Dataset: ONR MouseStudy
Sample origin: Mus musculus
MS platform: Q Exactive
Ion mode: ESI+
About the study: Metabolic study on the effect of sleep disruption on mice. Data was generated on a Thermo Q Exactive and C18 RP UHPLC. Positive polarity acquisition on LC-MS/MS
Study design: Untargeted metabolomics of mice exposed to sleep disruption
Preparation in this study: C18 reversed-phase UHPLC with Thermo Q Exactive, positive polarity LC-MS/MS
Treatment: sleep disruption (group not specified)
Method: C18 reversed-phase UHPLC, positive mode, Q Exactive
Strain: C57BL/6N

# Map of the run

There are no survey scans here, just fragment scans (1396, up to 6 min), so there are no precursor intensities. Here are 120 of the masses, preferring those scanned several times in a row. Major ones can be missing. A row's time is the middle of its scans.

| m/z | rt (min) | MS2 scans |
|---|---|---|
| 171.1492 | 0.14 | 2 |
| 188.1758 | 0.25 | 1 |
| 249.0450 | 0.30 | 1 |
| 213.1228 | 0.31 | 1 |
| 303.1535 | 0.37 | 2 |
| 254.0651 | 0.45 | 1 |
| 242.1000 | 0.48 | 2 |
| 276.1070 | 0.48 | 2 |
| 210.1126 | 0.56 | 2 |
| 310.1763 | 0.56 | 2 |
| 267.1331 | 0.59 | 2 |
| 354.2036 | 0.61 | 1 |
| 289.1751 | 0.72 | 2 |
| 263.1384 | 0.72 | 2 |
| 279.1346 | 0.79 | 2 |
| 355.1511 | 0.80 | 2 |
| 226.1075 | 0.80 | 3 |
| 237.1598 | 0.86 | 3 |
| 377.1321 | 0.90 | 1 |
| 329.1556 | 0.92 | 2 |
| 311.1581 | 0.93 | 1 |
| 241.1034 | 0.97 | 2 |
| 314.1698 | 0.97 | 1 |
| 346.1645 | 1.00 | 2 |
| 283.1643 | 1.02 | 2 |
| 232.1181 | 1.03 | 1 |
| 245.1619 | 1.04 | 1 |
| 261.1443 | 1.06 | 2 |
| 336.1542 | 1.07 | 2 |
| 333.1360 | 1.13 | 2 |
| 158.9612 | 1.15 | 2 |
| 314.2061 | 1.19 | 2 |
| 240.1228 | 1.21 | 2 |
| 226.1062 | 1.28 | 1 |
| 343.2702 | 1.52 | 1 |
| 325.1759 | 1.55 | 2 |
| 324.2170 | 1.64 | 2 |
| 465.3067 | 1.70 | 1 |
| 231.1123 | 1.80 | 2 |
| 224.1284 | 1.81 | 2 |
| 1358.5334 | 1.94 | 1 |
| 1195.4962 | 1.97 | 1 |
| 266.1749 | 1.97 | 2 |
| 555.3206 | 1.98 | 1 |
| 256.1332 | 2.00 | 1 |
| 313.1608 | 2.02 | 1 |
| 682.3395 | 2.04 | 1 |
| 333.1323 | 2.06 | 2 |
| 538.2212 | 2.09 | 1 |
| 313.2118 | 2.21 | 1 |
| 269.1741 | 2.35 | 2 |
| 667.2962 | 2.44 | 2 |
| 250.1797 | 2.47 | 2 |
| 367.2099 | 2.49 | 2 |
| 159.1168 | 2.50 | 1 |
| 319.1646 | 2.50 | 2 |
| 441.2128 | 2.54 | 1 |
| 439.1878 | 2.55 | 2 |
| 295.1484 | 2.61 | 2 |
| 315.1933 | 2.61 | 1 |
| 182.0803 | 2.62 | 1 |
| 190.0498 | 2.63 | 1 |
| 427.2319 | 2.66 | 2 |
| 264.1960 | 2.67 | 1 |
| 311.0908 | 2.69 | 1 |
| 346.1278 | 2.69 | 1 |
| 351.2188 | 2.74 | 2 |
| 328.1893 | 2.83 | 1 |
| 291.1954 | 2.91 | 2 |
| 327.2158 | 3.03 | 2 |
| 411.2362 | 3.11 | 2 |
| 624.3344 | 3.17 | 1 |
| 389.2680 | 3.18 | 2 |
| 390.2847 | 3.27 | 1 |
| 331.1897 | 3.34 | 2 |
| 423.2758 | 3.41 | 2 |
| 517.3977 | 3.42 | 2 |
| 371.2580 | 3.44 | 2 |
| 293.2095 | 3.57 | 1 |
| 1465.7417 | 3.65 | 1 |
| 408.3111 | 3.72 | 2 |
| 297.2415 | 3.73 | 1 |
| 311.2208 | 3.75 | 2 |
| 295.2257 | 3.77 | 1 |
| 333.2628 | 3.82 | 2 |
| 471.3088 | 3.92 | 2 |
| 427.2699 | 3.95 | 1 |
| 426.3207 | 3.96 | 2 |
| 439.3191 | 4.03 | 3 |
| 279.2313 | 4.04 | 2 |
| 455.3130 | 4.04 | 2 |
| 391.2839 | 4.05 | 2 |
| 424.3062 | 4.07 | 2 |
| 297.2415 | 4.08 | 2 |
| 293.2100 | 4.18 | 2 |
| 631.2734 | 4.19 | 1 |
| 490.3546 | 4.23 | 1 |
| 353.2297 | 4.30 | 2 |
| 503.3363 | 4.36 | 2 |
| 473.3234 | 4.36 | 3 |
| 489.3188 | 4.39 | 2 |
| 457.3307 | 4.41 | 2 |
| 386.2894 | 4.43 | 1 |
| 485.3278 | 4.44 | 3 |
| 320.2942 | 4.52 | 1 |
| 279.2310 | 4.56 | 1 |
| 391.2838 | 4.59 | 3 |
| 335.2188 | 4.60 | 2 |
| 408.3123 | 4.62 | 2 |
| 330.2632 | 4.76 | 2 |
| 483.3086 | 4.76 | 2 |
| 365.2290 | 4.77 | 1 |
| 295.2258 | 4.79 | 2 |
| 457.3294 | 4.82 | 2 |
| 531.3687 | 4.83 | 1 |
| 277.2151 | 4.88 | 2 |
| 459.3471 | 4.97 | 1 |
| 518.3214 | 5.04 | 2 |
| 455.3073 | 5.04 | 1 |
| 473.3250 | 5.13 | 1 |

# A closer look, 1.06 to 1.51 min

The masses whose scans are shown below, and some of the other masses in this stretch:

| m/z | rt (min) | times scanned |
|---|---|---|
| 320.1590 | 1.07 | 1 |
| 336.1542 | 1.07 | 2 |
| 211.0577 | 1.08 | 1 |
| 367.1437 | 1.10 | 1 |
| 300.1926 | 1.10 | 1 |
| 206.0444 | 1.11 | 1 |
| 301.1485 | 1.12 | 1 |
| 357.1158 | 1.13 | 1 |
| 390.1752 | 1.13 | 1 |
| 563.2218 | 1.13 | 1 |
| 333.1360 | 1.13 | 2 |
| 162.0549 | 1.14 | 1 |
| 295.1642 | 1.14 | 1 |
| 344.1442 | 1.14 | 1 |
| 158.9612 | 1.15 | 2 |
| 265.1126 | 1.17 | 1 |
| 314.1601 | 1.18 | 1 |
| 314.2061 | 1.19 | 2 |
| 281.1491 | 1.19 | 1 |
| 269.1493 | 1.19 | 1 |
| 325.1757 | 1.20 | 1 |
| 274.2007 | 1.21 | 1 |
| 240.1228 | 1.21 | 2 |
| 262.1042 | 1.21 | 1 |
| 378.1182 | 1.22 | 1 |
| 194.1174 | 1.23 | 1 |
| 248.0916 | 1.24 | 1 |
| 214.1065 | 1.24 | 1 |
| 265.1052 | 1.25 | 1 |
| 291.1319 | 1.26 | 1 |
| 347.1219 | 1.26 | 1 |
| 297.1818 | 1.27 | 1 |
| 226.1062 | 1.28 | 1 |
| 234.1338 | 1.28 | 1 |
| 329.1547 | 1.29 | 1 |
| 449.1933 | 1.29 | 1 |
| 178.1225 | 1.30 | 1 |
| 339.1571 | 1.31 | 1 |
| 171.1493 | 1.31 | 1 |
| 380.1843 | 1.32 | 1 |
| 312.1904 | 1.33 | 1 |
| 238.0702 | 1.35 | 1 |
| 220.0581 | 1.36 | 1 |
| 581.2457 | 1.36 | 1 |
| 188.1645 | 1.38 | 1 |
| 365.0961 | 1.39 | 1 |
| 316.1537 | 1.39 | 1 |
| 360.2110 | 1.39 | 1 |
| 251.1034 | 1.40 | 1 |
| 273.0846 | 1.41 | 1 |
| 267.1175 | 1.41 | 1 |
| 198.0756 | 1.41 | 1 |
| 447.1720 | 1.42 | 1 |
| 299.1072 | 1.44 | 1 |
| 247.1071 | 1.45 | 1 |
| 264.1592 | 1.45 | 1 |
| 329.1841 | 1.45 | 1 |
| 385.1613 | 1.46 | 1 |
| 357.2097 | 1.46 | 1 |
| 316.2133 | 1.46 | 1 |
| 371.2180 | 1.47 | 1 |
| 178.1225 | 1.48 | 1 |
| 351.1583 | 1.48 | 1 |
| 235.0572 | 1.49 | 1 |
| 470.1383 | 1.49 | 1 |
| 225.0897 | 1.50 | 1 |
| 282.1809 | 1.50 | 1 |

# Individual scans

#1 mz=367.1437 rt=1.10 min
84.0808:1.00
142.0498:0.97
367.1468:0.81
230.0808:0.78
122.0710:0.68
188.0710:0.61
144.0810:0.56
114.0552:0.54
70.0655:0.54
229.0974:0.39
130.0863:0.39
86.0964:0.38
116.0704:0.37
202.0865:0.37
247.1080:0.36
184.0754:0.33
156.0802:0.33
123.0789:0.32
Small ions: 156.0802 C11H10N+, 144.0810 C10H10N+, 142.0498 C6H8NO3+, 116.0704 C5H10NO2+, 114.0552 C5H8NO2+, 86.0964 C5H12N+, 84.0808 C5H10N+, 70.0655 C4H8N+. Commonly read as 84.0808 (lysine or pipecolate immonium), 70.0655 (proline immonium), though other structures fit. Ranked ion formulas (unconfirmed): C16H23N4O4S+ 0.09.

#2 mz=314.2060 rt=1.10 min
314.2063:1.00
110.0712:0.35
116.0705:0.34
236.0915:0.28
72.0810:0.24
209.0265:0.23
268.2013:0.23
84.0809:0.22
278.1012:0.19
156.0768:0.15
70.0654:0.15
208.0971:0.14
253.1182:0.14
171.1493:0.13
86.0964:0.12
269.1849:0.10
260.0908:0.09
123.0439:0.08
Ion C15H28N3O4+, likely [M+H]+ of C15H27N3O4; structure open.
Annotated peaks:
70.0654 C4H8N+
72.0810 C4H10N+
84.0809 C5H10N+
86.0964 C5H12N+
110.0712 C5H8N3+
116.0705 C5H10NO2+
123.0439 C7H7O2+
156.0768 C6H10N3O2+
171.1493 C9H19N2O+
268.2013 C14H26N3O2+ (CH2O2 lost)
269.1849 C14H25N2O3+ (CH3NO lost)
314.2063 precursor
Possible structures for C15H27N3O4 [M+H]+ (probability):
10% Val-Val-Pro, CC(C)C(N)C(=O)NC(C(=O)N1CCCC1C(=O)O)C(C)C
90% not listed

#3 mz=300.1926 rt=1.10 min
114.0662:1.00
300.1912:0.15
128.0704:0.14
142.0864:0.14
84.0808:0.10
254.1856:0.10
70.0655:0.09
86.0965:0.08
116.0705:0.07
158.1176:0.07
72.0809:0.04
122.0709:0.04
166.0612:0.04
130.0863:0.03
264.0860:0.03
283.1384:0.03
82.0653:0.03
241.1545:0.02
Ion formula probably C14H26N3O4+. This scan alone may not settle the call.
Annotated peaks:
70.0655 C4H8N+
72.0809 C4H10N+
84.0808 C5H10N+
86.0965 C5H12N+
114.0662 C4H8N3O+
128.0704 C6H10NO2+
142.0864 C7H12NO2+
158.1176 C8H16NO2+
254.1856 C13H24N3O2+ (CH2O2 lost)
300.1912 precursor
Possible structures for C14H25N3O4 [M+H]+ (probability):
7% Ala-Pro-Ile, CCC(C)C(NC(=O)C1CCCN1C(=O)C(C)N)C(=O)O
3% Ala-Pro-Leu, CC(C)CC(NC(=O)C1CCCN1C(=O)C(C)N)C(=O)O
90% not listed

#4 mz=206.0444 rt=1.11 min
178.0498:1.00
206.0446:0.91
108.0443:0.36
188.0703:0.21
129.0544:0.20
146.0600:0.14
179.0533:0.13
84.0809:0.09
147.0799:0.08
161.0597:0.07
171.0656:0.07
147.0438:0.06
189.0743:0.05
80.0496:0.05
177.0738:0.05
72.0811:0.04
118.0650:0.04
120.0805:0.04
[M+H]+ of C10H7NO4, probably xanthurenic acid, O=C(O)c1cc(O)c2cccc(O)c2n1.
Annotated peaks:
108.0443 C6H6NO+ (C4H2O3 lost)
118.0650 C8H8N+ (C2O4 lost)
147.0438 C9H7O2+ (CHNO2 lost)
178.0498 C9H8NO3+ (CO lost)
206.0446 precursor
Possible structures for C10H7NO4 [M+H]+ (probability):
84% xanthurenic acid, O=C(O)c1cc(O)c2cccc(O)c2n1
16% not listed

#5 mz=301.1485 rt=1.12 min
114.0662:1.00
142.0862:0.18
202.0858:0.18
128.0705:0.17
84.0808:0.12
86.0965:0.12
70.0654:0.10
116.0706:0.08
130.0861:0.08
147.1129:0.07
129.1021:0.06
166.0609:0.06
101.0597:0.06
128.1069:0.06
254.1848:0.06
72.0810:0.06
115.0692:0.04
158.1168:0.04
Ion C12H21N4O5+, likely [M+H]+ of C12H20N4O5; structure open. This scan alone may not settle the call.
Annotated peaks:
70.0654 C4H8N+
72.0810 C4H10N+
84.0808 C5H10N+
86.0965 C5H12N+
101.0597 C5H9O2+
114.0662 C4H8N3O+
128.0705 C6H10NO2+
128.1069 C7H14NO+
129.1021 C6H13N2O+
130.0861 C6H12NO2+
142.0862 C7H12NO2+
147.1129 C6H15N2O2+
166.0609 C7H8N3O2+
202.0858 C10H10N4O+•

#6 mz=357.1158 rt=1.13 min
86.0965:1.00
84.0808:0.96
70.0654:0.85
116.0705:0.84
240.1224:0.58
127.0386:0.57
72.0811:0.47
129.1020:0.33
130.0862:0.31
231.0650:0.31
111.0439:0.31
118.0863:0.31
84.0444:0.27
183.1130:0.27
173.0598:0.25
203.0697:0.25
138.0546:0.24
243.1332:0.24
Small ions: 118.0863 C5H12NO2+, 116.0705 C5H10NO2+, 86.0965 C5H12N+, 84.0808 C5H10N+, 84.0444 C4H6NO+, 72.0811 C4H10N+, 70.0654 C4H8N+. Commonly read as 86.0965 (leucine or isoleucine immonium), 84.0808 (lysine or pipecolate immonium), 84.0444 (glutamate or glutamine fragment), though other structures fit. Ranked ion formulas (unconfirmed): C10H22N4O8P+ 0.08.

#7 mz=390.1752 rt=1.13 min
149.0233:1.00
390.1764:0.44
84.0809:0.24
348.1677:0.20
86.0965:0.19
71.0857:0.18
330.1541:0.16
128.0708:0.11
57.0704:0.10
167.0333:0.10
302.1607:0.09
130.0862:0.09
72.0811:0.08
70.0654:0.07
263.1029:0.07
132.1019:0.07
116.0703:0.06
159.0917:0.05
Losses from the precursor: C2H4O2 to 330.1541. Small ions: 116.0703 C5H10NO2+, 86.0965 C5H12N+, 84.0809 C5H10N+, 72.0811 C4H10N+, 71.0857 C5H11+, 70.0654 C4H8N+, 57.0704 C4H9+. Commonly read as 86.0965 (leucine or isoleucine immonium), 84.0809 (lysine or pipecolate immonium), though other structures fit.

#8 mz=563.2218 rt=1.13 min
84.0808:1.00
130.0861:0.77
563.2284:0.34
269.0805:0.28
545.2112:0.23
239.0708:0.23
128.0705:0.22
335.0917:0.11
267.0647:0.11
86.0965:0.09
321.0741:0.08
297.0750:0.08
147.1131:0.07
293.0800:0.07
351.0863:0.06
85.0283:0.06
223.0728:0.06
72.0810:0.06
Ion C27H35N2O11+, likely [M+H]+ of C27H34N2O11; structure open.
Annotated peaks:
72.0810 C4H10N+
84.0808 C5H10N+
85.0283 C4H5O2+
86.0965 C5H12N+
128.0705 C6H10NO2+
130.0861 C6H12NO2+
147.1131 C6H15N2O2+
223.0728 C10H11N2O4+
239.0708 C15H11O3+
267.0647 C16H11O4+
269.0805 C16H13O4+
293.0800 C18H13O4+
297.0750 C17H13O5+
545.2112 C27H33N2O10+ (H2O lost)
563.2284 precursor

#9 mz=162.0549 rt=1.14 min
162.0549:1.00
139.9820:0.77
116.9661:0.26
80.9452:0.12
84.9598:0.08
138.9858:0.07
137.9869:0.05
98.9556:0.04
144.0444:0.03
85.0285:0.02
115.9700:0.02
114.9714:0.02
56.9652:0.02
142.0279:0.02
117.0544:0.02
Probably not a sample metabolite as such: magnesium adduct ion, MgC3H12N3OS+.

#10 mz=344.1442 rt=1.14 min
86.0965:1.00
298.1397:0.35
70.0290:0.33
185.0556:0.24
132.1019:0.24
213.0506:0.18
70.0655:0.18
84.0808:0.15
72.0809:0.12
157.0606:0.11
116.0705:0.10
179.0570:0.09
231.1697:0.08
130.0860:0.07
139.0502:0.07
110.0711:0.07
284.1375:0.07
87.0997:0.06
Ion C14H22N3O7+, likely [M+H]+ of C14H21N3O7; structure open. This scan alone may not settle the call.
Annotated peaks:
70.0290 C3H4NO+
70.0655 C4H8N+
72.0809 C4H10N+
84.0808 C5H10N+
86.0965 C5H12N+
110.0711 C5H8N3+
116.0705 C5H10NO2+
130.0860 C6H12NO2+
132.1019 C6H14NO2+
139.0502 C6H7N2O2+
157.0606 C6H9N2O3+
185.0556 C7H9N2O4+
213.0506 C8H9N2O5+
298.1397 C13H20N3O5+ (CH2O2 lost)

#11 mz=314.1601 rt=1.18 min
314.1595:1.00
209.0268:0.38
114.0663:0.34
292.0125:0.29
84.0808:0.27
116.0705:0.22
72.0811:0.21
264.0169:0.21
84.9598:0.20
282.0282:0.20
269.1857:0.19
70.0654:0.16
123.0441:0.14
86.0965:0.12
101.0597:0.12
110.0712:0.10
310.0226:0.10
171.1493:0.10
Small ions: 116.0705 C5H10NO2+, 86.0965 C5H12N+, 84.0808 C5H10N+, 72.0811 C4H10N+, 70.0654 C4H8N+. Commonly read as 86.0965 (leucine or isoleucine immonium), 84.0808 (lysine or pipecolate immonium), 70.0654 (proline immonium), though other structures fit.

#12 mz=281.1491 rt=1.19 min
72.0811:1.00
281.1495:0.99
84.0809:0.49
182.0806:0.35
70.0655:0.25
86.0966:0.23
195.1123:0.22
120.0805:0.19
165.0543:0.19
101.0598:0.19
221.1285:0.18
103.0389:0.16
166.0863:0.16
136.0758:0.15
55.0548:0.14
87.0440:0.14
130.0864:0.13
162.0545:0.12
[M+H]+ of C14H20N2O4; probably Val-Tyr, CC(C)C(N)C(=O)NC(Cc1ccc(O)cc1)C(=O)O or a near isomer. Class: Carboxylic acids and derivatives.
Annotated peaks:
55.0548 C4H7+
70.0655 C4H8N+
72.0811 C4H10N+
84.0809 C5H10N+
86.0966 C5H12N+
87.0440 C4H7O2+
101.0598 C5H9O2+
103.0389 C4H7O3+
120.0805 C8H10N+
130.0864 C6H12NO2+
136.0758 C8H10NO+
162.0545 C9H8NO2+
165.0543 C9H9O3+
166.0863 C9H12NO2+
182.0806 C9H12NO3+ (C5H9NO lost)
195.1123 C10H15N2O2+ (C4H6O2 lost)
221.1285 C12H17N2O2+ (C2H4O2 lost)
281.1495 precursor
Possible structures for C14H20N2O4 [M+H]+ (probability):
41% Val-Tyr, CC(C)C(N)C(=O)NC(Cc1ccc(O)cc1)C(=O)O
59% not listed

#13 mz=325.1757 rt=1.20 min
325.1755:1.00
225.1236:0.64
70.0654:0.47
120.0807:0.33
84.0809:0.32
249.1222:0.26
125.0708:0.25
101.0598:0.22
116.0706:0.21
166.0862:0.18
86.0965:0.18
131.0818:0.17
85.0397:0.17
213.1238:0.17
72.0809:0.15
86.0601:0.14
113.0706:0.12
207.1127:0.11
Ion formula probably C16H25N2O5+.
Annotated peaks:
70.0654 C4H8N+
72.0809 C4H10N+
84.0809 C5H10N+
85.0397 C3H5N2O+
86.0601 C4H8NO+
86.0965 C5H12N+
101.0598 C5H9O2+
113.0706 C5H9N2O+
116.0706 C5H10NO2+
120.0807 C8H10N+
125.0708 C6H9N2O+
131.0818 C5H11N2O2+
166.0862 C9H12NO2+
207.1127 C11H15N2O2+
213.1238 C10H17N2O3+
225.1236 C11H17N2O3+
249.1222 C13H17N2O3+ (C3H8O2 lost)
325.1755 precursor

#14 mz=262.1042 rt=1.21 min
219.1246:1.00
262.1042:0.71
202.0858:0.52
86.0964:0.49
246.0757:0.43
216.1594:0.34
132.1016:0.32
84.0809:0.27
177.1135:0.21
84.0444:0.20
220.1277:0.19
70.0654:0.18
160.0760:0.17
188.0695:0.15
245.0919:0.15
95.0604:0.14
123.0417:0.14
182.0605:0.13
Ion C12H17NNaO4+, likely [M+Na]+ of C12H17NO4; structure open.
Annotated peaks:
70.0654 C4H8N+
84.0444 C4H6NO+
84.0809 C5H10N+
86.0964 C5H12N+
123.0417 C5H8NaO2+
132.1016 C6H14NO2+
160.0760 C10H10NO+
188.0695 C11H10NO2+
202.0858 C12H12NO2+
262.1042 precursor
Possible structures for C12H17NO4 [M+Na]+ (probability):
17% Methyldopate, CCOC(=O)C(C)(N)Cc1ccc(O)c(O)c1
83% not listed

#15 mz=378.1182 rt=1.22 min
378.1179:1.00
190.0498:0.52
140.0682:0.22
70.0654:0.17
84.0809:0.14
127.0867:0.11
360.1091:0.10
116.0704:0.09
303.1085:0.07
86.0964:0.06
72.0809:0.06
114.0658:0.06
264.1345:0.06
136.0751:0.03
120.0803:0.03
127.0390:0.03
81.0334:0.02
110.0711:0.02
Losses from the precursor: H2O to 360.1091. Small ions: 116.0704 C5H10NO2+, 86.0964 C5H12N+, 84.0809 C5H10N+, 72.0809 C4H10N+, 70.0654 C4H8N+. Commonly read as 84.0809 (lysine or pipecolate immonium), 70.0654 (proline immonium), though other structures fit.

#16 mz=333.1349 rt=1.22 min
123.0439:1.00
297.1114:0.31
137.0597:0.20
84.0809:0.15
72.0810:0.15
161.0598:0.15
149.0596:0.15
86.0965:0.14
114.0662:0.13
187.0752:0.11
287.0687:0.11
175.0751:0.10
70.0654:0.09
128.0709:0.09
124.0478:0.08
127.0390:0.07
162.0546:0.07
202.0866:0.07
Small ions: 86.0965 C5H12N+, 84.0809 C5H10N+, 72.0810 C4H10N+, 70.0654 C4H8N+. Commonly read as 84.0809 (lysine or pipecolate immonium), though other structures fit. Ranked ion formulas (unconfirmed): C19H17N4O2+ 0.40.

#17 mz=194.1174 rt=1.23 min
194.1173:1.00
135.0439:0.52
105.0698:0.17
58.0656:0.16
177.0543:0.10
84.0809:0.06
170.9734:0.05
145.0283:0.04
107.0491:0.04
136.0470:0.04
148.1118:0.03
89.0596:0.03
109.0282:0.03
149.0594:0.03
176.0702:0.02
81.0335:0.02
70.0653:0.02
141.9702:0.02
Composition C11H16NO2+; not identified further.
Annotated peaks:
58.0656 C3H8N+
70.0653 C4H8N+
81.0335 C5H5O+
84.0809 C5H10N+
105.0698 C8H9+ (C3H7NO2 lost)
107.0491 C7H7O+ (C4H9NO lost)
109.0282 C6H5O2+ (C5H11N lost)
135.0439 C8H7O2+ (C3H9N lost)
148.1118 C10H14N+ (CH2O2 lost)
149.0594 C9H9O2+ (C2H7N lost)
194.1173 precursor

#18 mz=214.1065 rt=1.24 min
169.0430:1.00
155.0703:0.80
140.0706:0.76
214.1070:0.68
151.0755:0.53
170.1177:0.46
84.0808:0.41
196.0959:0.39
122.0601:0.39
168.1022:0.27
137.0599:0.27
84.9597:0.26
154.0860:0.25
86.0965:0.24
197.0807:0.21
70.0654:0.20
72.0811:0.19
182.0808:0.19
Composition C10H16NO4+; not identified further.
Annotated peaks:
70.0654 C4H8N+
72.0811 C4H10N+
84.0808 C5H10N+
86.0965 C5H12N+
122.0601 C7H8NO+ (C3H8O3 lost)
137.0599 C8H9O2+ (C2H7NO2 lost)
140.0706 C7H10NO2+ (C3H6O2 lost)
151.0755 C9H11O2+ (CH5NO2 lost)
154.0860 C8H12NO2+ (C2H4O2 lost)
155.0703 C8H11O3+ (C2H5NO lost)
168.1022 C9H14NO2+ (CH2O2 lost)
170.1177 C9H16NO2+ (CO2 lost)
182.0808 C9H12NO3+ (CH4O lost)
196.0959 C10H14NO3+ (H2O lost)
197.0807 C10H13O4+ (NH3 lost)
214.1070 precursor
Possible structures for C10H12O4 [M+NH4]+ (probability):
11% Cantharidin, CC12C(=O)OC(=O)C1(C)C1CCC2O1
89% not listed

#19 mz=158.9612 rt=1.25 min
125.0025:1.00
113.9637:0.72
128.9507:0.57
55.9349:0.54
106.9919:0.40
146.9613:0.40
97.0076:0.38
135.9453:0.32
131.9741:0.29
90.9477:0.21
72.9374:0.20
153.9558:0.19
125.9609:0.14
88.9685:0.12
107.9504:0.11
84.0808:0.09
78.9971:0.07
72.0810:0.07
Reads as inorganic or metal-containing ion.

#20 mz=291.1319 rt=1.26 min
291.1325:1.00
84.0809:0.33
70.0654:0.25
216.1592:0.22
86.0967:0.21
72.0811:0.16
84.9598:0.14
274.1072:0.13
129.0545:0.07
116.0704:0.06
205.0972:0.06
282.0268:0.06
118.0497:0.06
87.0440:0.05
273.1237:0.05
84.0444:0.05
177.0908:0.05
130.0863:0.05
Ion formula probably C15H19N2O4+. This scan alone may not settle the call.
Annotated peaks:
70.0654 C4H8N+
72.0811 C4H10N+
84.0444 C4H6NO+
84.0809 C5H10N+
86.0967 C5H12N+
87.0440 C4H7O2+
116.0704 C5H10NO2+
118.0497 C4H8NO3+
129.0545 C6H9O3+
130.0863 C6H12NO2+
177.0908 C11H13O2+
205.0972 C11H13N2O2+ (C4H6O2 lost)
273.1237 C15H17N2O3+ (H2O lost)
274.1072 C15H16NO4+ (NH3 lost)
291.1325 precursor

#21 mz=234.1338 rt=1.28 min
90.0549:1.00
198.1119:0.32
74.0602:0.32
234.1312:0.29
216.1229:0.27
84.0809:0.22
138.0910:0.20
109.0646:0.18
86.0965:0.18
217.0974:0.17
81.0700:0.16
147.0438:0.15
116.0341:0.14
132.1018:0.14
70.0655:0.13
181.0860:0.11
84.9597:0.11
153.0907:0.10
Ion C10H20NO5+, likely [M+H]+ of C10H19NO5; structure open.
Annotated peaks:
70.0655 C4H8N+
74.0602 C3H8NO+
81.0700 C6H9+
84.0809 C5H10N+
86.0965 C5H12N+
90.0549 C3H8NO2+
109.0646 C7H9O+
116.0341 C4H6NO3+
132.1018 C6H14NO2+
138.0910 C8H12NO+
153.0907 C9H13O2+
181.0860 C10H13O3+ (2 H2O + NH3 lost)
198.1119 C10H16NO3+ (2 H2O lost)
216.1229 C10H18NO4+ (H2O lost)
234.1312 precursor
Possible structures for C10H19NO5 [M+H]+ (probability):
45% CC(O)C(C)(C)C(O)C(=O)NCCC(=O)O
55% not listed

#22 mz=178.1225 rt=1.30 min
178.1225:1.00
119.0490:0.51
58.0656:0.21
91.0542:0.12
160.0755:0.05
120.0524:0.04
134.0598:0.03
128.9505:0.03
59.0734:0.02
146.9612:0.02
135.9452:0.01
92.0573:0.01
Composition C11H16NO+; not identified further.
Annotated peaks:
58.0656 C3H8N+
91.0542 C7H7+ (C4H9NO lost)
119.0490 C8H7O+ (C3H9N lost)
134.0598 C8H8NO+ (C3H8 lost)
178.1225 precursor
Possible structures for C11H16NO [M]+ (probability):
34% (3-formylphenyl)methyl-trimethylazanium, C[N+](C)(C)Cc1cccc(C=O)c1
27% (2-formylphenyl)methyl-trimethylazanium, C[N+](C)(C)Cc1ccccc1C=O
16% trimethyl(phenacyl)azanium, C[N+](C)(C)CC(=O)c1ccccc1
4% (4-formylphenyl)methyl-trimethylazanium, C[N+](C)(C)Cc1ccc(C=O)cc1
19% not listed

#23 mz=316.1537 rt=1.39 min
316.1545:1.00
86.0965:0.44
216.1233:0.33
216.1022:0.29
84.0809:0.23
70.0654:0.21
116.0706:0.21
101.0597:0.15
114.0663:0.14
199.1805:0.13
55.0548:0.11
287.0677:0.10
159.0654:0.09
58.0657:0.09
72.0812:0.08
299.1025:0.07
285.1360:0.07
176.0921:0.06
Ranked ion formulas (unconfirmed): C18H22NO4+ 0.80. The first would be C18H21NO4 as [M+H]+. Under C18H22NO4+: peaks explained: 216.1233 C10H18NO4+, 216.1022 C13H14NO2+, 176.0921 C7H14NO4+, 159.0654 C7H11O4+, 116.0706 C5H10NO2+, 101.0597 C5H9O2+, 86.0965 C5H12N+, 84.0809 C5H10N+, 72.0812 C4H10N+, 70.0654 C4H8N+, 58.0657 C3H8N+, 55.0548 C4H7+.

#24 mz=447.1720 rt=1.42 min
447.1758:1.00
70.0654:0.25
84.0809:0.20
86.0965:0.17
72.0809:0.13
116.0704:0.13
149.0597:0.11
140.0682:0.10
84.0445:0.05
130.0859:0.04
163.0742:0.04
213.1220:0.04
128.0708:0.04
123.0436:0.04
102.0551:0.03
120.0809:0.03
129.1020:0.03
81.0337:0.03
Small ions: 120.0809 C8H10N+, 116.0704 C5H10NO2+, 102.0551 C4H8NO2+, 86.0965 C5H12N+, 84.0809 C5H10N+, 84.0445 C4H6NO+, 72.0809 C4H10N+, 70.0654 C4H8N+. Commonly read as 86.0965 (leucine or isoleucine immonium), 84.0809 (lysine or pipecolate immonium), 84.0445 (glutamate or glutamine fragment), though other structures fit. Ranked ion formulas (unconfirmed): C17H27N4O10+ 0.17.

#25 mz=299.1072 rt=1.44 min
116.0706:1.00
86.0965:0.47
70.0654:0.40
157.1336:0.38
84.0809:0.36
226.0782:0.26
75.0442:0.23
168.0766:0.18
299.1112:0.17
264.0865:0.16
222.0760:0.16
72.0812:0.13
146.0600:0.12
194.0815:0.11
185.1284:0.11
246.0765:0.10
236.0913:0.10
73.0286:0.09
Small ions: 116.0706 C5H10NO2+, 86.0965 C5H12N+, 84.0809 C5H10N+, 75.0442 C3H7O2+, 73.0286 C3H5O2+, 72.0812 C4H10N+, 70.0654 C4H8N+. Commonly read as 86.0965 (leucine or isoleucine immonium), 84.0809 (lysine or pipecolate immonium), 70.0654 (proline immonium), though other structures fit. Ranked ion formulas (unconfirmed): C9H19N2O9+ 0.37.

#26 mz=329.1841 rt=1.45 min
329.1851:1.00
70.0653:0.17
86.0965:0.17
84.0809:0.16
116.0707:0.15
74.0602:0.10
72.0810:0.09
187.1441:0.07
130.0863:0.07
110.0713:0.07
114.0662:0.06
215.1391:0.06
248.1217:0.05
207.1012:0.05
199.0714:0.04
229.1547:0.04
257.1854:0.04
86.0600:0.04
Ion C17H26N2NaO3+, likely [M+Na]+ of C17H26N2O3; structure open. Another ion of the same compound would help confirm this.
Annotated peaks:
70.0653 C4H8N+
72.0810 C4H10N+
74.0602 C3H8NO+
84.0809 C5H10N+
86.0600 C4H8NO+
86.0965 C5H12N+
116.0707 C5H10NO2+
130.0863 C6H12NO2+
187.1441 C9H19N2O2+
207.1012 C12H15O3+
257.1854 C13H25N2O3+ (C4HNa lost)
329.1851 precursor

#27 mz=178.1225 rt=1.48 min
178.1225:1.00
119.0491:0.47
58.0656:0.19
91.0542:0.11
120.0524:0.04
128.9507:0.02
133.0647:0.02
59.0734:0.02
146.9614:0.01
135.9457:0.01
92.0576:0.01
Composition C11H16NO+; not identified further. Class: Benzene and substituted derivatives.
Annotated peaks:
58.0656 C3H8N+
91.0542 C7H7+ (C4H9NO lost)
119.0491 C8H7O+ (C3H9N lost)
178.1225 precursor
Possible structures for C11H16NO [M]+ (probability):
34% (3-formylphenyl)methyl-trimethylazanium, C[N+](C)(C)Cc1cccc(C=O)c1
27% (2-formylphenyl)methyl-trimethylazanium, C[N+](C)(C)Cc1ccccc1C=O
16% trimethyl(phenacyl)azanium, C[N+](C)(C)CC(=O)c1ccccc1
4% (4-formylphenyl)methyl-trimethylazanium, C[N+](C)(C)Cc1ccc(C=O)cc1
19% not listed

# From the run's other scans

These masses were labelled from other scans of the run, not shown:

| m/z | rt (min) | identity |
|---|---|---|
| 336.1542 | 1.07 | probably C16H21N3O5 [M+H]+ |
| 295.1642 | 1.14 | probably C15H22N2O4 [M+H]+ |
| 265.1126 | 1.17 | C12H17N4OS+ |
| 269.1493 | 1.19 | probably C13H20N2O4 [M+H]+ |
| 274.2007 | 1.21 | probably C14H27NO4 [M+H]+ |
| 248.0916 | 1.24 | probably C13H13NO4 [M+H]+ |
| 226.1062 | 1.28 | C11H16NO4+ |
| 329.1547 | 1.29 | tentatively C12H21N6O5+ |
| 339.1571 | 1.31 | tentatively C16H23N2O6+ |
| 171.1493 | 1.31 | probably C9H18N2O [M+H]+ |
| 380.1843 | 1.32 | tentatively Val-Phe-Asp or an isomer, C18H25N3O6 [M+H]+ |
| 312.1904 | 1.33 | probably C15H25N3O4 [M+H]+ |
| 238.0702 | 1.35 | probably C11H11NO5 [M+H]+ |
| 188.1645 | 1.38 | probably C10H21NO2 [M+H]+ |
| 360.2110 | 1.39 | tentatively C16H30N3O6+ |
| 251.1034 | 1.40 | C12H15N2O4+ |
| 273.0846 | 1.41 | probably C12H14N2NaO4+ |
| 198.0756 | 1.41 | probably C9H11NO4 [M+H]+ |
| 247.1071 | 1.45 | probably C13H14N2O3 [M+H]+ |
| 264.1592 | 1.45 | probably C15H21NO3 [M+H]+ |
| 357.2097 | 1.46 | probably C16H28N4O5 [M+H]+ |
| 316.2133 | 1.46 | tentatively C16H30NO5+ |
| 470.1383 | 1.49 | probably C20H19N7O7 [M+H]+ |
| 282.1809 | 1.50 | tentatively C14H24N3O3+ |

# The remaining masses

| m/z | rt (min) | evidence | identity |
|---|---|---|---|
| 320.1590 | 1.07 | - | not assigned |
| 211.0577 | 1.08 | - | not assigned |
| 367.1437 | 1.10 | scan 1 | not assigned |
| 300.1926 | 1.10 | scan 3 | tentatively C14H26N3O4+ |
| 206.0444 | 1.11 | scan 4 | likely xanthurenic acid, C10H7NO4 [M+H]+ |
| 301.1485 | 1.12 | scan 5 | probably C12H20N4O5 [M+H]+ |
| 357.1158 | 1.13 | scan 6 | not assigned |
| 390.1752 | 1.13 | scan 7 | not assigned |
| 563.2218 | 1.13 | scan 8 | probably C27H34N2O11 [M+H]+ |
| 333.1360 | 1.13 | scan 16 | not assigned |
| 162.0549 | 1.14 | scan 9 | probably a magnesium adduct ion |
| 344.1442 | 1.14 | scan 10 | probably C14H21N3O7 [M+H]+ |
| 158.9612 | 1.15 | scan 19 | probably an inorganic or metal-containing ion |
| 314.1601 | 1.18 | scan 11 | not assigned |
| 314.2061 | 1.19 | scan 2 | probably C15H27N3O4 [M+H]+ |
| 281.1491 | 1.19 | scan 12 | likely Val-Tyr or an isomer, C14H20N2O4 [M+H]+ |
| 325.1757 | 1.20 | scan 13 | tentatively C16H25N2O5+ |
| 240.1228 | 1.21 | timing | probably [M+H]+ of the molecule that gives 262.1042 (C12H17NO4) |
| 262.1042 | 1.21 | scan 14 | probably C12H17NO4 [M+Na]+ |
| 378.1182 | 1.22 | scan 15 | not assigned |
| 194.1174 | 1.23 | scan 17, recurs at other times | C11H16NO2+ (perhaps background, or a peak's tail) |
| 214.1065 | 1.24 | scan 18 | C10H16NO4+ |
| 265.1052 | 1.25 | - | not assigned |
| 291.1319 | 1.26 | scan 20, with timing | tentatively C15H19N2O4+, though it may just be [M+Na]+ of the molecule that gives 269.1493 (C13H20N2O4) |
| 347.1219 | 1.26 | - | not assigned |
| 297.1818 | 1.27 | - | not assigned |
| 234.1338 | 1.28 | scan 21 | probably C10H19NO5 [M+H]+ |
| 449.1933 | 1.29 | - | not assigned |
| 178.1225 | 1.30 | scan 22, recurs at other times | C11H16NO+ (perhaps background, or a peak's tail) |
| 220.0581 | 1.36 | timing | probably [M+Na]+ of the molecule that gives 198.0756 (C9H11NO4) |
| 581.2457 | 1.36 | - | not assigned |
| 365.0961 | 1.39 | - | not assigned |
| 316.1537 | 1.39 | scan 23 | not assigned |
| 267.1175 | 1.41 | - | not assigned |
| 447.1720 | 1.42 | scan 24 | not assigned |
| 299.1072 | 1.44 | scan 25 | not assigned |
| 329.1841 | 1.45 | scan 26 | probably C17H26N2O3 [M+Na]+ |
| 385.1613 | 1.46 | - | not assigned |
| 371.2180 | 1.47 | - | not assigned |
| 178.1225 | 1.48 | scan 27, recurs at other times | C11H16NO+ (perhaps background, or a peak's tail) |
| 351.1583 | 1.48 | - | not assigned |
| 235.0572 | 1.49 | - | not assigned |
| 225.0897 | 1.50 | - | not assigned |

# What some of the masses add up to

- At 1.21 min, 2 masses probably come from one molecule, C12H17NO4: 262.1042 [M+Na]+ and 240.1228 [M+H]+.
- At 1.41 min, 2 masses probably come from one molecule, C9H11NO4: 198.0756 [M+H]+ and 220.0581 [M+Na]+.